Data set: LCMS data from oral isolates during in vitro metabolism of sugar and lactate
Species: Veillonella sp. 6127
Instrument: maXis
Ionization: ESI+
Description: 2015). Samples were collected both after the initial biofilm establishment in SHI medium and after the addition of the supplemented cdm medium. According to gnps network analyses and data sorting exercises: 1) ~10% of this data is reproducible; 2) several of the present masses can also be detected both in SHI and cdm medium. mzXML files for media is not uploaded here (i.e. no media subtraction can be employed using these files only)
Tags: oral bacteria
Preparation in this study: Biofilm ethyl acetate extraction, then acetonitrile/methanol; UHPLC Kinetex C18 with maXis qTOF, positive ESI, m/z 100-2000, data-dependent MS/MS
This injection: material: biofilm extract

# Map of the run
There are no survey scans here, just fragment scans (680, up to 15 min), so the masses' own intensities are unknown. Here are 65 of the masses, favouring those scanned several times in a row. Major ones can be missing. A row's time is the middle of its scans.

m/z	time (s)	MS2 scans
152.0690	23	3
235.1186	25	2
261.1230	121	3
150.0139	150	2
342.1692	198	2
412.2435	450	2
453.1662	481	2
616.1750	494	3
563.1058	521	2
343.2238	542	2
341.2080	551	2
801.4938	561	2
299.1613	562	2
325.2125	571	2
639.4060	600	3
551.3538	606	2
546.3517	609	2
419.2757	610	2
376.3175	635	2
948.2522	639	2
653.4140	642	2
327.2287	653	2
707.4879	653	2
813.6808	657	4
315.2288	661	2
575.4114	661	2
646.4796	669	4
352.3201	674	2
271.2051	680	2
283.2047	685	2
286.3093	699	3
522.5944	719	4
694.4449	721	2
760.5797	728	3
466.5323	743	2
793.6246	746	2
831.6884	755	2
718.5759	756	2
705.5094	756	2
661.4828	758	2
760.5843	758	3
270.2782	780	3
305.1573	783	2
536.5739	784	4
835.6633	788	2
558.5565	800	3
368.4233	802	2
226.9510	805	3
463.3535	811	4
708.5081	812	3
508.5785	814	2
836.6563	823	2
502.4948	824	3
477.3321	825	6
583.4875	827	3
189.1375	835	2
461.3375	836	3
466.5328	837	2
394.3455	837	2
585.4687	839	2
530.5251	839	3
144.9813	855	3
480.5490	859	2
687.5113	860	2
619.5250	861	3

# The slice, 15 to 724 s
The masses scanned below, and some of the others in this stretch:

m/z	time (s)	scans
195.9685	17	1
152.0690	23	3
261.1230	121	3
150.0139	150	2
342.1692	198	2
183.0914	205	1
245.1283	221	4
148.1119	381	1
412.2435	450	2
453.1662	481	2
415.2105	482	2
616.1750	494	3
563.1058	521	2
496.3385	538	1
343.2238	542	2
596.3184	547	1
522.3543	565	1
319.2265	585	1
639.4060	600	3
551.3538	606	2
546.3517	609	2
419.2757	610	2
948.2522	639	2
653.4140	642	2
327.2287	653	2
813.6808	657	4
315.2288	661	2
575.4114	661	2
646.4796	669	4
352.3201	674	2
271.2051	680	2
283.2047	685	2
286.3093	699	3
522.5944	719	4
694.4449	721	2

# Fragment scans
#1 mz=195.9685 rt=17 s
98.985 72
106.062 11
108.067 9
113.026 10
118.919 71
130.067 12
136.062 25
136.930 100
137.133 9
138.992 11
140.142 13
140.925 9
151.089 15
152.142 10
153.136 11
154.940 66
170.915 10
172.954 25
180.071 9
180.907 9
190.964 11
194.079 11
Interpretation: Likely inorganic or metal-containing ion.

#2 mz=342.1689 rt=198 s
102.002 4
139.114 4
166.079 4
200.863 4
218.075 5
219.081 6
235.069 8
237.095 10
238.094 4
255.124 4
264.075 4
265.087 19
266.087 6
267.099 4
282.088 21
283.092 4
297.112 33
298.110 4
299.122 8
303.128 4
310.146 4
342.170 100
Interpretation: Composition C20H24NO4+; not identified further. Class: Aporphines.
Annotated peaks:
m/z 265.087 C17H13O3+
m/z 267.099 C17H15O3+ (loss of C3H9NO)
m/z 297.112 C18H17O4+ (loss of C2H7N)
m/z 298.110 C17H16NO4+ (loss of C3H8)
m/z 310.146 C19H20NO3+ (loss of CH4O)
m/z 342.170 C20H24NO4+ (precursor)

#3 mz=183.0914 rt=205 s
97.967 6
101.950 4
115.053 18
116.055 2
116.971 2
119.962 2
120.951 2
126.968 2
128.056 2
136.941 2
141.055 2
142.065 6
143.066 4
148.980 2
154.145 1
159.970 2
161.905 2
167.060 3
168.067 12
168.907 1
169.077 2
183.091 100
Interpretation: Composition C12H11N2+; not identified further.
Annotated peaks:
m/z 115.053 C9H7+ (loss of C3H4N2)
m/z 142.065 C10H8N+ (loss of C2H3N)
m/z 167.060 C11H7N2+ (loss of CH4)
m/z 169.077 C11H9N2+ (loss of CH2)
m/z 183.091 C12H11N2+ (precursor)

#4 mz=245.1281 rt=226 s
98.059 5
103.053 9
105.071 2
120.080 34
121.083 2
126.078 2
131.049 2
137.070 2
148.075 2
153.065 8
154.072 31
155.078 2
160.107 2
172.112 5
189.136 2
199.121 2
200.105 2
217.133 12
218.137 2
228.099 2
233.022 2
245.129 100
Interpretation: Composition C14H17N2O2+; not identified further. Class: Carboxylic acids and derivatives.
Annotated peaks:
m/z 98.059 C5H8NO+ (loss of C9H9NO)
m/z 103.053 C8H7+ (loss of C6H10N2O2)
m/z 105.071 C8H9+ (loss of C6H8N2O2)
m/z 120.080 C8H10N+ (loss of C6H7NO2)
m/z 131.049 C9H7O+ (loss of C5H10N2O)
m/z 137.070 C7H9N2O+ (loss of C7H8O)
m/z 148.075 C9H10NO+ (loss of C5H7NO)
m/z 153.065 C7H9N2O2+ (loss of C7H8)
m/z 172.112 C12H14N+ (loss of C2H3NO2)
m/z 189.136 C12H17N2+ (loss of C2O2)
m/z 199.121 C13H15N2+ (loss of CH2O2)
m/z 200.105 C13H14NO+ (loss of CH3NO)
m/z 217.133 C13H17N2O+ (loss of CO)
m/z 228.099 C14H14NO2+ (loss of NH3)
m/z 245.129 C14H17N2O2+ (precursor)

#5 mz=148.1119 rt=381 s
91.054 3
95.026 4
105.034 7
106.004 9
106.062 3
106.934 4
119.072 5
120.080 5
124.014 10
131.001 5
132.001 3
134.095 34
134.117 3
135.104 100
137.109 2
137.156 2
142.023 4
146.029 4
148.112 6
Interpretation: Tentative composition C10H14N+.
Candidates for C10H14N [M]+, with the chance of each:
6-ethyl-2,3-dihydro-1H-indolizin-4-ium, CCc1ccc2[n+](c1)CCC2 (0.25)
1-methyl-5,6,7,8-tetrahydroquinolin-1-ium, C[n+]1cccc2c1CCCC2 (0.04)
something else (0.71)
Annotated peaks:
m/z 120.080 C8H10N+ (loss of C2H4)
m/z 134.095 C9H12N+ (loss of CH2)
m/z 148.112 C10H14N+ (precursor)

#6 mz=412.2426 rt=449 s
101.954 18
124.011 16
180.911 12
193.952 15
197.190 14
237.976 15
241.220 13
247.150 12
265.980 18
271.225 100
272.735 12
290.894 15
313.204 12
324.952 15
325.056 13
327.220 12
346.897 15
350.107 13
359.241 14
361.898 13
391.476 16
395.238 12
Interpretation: Tentative composition C18H39NO7P+. This scan alone may not settle the call. Much of the strong signal is not assigned to this ion.

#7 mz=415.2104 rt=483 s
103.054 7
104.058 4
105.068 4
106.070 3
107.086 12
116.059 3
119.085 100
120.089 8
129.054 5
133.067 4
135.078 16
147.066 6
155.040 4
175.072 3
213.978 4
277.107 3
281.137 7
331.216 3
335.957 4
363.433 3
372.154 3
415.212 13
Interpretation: Tentative composition C24H31O6+.
Annotated peaks:
m/z 103.054 C8H7+
m/z 107.086 C8H11+
m/z 119.085 C9H11+
m/z 129.054 C6H9O3+
m/z 135.078 C9H11O+
m/z 147.066 C6H11O4+
m/z 281.137 C15H21O5+ (loss of C9H10O)
m/z 415.212 C24H31O6+ (precursor)

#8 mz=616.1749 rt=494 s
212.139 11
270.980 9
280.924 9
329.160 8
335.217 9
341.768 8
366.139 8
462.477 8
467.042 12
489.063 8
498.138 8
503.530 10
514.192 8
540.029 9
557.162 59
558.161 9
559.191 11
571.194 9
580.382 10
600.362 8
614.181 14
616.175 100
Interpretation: Unassigned.

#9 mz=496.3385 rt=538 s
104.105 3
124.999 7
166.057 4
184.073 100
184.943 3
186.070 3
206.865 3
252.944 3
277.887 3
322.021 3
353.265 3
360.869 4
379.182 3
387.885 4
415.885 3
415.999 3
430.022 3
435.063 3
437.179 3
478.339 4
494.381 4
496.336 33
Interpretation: Composition C24H51NO7P+; not identified further. Class: Glycerophospholipids.
Annotated peaks:
m/z 124.999 C2H6O4P+
m/z 184.073 C5H15NO4P+
m/z 496.336 C24H51NO7P+ (precursor)

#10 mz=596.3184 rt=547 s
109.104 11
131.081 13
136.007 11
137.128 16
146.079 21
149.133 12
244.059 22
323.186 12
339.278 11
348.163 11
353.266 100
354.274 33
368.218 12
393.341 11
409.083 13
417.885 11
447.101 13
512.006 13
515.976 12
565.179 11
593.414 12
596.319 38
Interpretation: Small ions: 149.133 C11H17+, 146.079 C6H12NO3+.

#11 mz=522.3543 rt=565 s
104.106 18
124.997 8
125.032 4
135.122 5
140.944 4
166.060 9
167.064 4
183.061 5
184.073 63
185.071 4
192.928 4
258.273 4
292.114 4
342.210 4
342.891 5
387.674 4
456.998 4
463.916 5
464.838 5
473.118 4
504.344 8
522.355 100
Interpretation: Composition C26H53NO7P+; not identified further. Class: Glycerophospholipids.
Annotated peaks:
m/z 104.106 C5H14NO+
m/z 184.073 C5H15NO4P+
m/z 504.344 C26H51NO6P+ (loss of H2O)
m/z 522.355 C26H53NO7P+ (precursor)

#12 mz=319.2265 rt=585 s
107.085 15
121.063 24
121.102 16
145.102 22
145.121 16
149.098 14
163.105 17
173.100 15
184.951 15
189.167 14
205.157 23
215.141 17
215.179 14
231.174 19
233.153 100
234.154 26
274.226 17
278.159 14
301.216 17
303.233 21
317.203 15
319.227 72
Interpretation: Composition C20H31O3+; not identified further.
Candidates for C20H30O3 [M+H]+, with the chance of each:
Oxymesterone, CC12CCC(=O)C(O)=C1CCC1C2CCC2(C)C1CCC2(C)O (0.28)
something else (0.72)
Annotated peaks:
m/z 107.085 C8H11+
m/z 121.063 C8H9O+ (loss of C12H22O2)
m/z 121.102 C9H13+ (loss of C11H18O3)
m/z 145.102 C11H13+ (loss of C9H18O3)
m/z 145.121 C8H17O2+ (loss of C12H14O)
m/z 205.157 C14H21O+ (loss of C6H10O2)
m/z 215.141 C15H19O+ (loss of C5H12O2)
m/z 215.179 C16H23+ (loss of C4H8O3)
m/z 231.174 C16H23O+ (loss of C4H8O2)
m/z 233.153 C15H21O2+ (loss of C5H10O)
m/z 301.216 C20H29O2+ (loss of H2O)
m/z 319.227 C20H31O3+ (precursor)

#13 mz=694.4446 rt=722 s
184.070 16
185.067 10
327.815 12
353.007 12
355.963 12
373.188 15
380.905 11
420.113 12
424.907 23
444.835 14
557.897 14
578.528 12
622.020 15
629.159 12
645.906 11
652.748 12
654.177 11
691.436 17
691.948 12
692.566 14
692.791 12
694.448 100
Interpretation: Level 3: PC 30:6 | C38H64NO8P | [M+H]+.

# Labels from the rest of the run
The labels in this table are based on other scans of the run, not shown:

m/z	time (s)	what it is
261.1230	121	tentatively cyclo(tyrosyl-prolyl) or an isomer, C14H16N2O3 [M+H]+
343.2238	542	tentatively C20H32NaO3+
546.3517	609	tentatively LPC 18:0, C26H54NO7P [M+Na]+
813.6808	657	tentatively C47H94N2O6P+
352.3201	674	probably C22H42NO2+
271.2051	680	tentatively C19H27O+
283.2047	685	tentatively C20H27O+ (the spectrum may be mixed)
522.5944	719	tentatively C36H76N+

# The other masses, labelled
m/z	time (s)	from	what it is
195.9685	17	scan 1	probably an inorganic or metal-containing ion
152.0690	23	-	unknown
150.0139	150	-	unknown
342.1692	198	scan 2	C20H24NO4+
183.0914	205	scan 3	C12H11N2+
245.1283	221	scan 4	C14H17N2O2+
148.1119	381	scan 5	tentatively C10H14N+
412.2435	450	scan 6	tentatively C18H39NO7P+ (the spectrum may be mixed)
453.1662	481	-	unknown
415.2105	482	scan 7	tentatively C24H31O6+
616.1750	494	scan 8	unknown
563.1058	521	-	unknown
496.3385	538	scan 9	C24H51NO7P+
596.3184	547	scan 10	unknown
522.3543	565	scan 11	C26H53NO7P+
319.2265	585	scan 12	C20H31O3+
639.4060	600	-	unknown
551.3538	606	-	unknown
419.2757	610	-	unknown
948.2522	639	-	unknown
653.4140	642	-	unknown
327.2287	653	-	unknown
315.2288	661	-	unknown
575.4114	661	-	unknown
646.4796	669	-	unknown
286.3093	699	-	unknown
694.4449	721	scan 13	PC 30:6, C38H64NO8P [M+H]+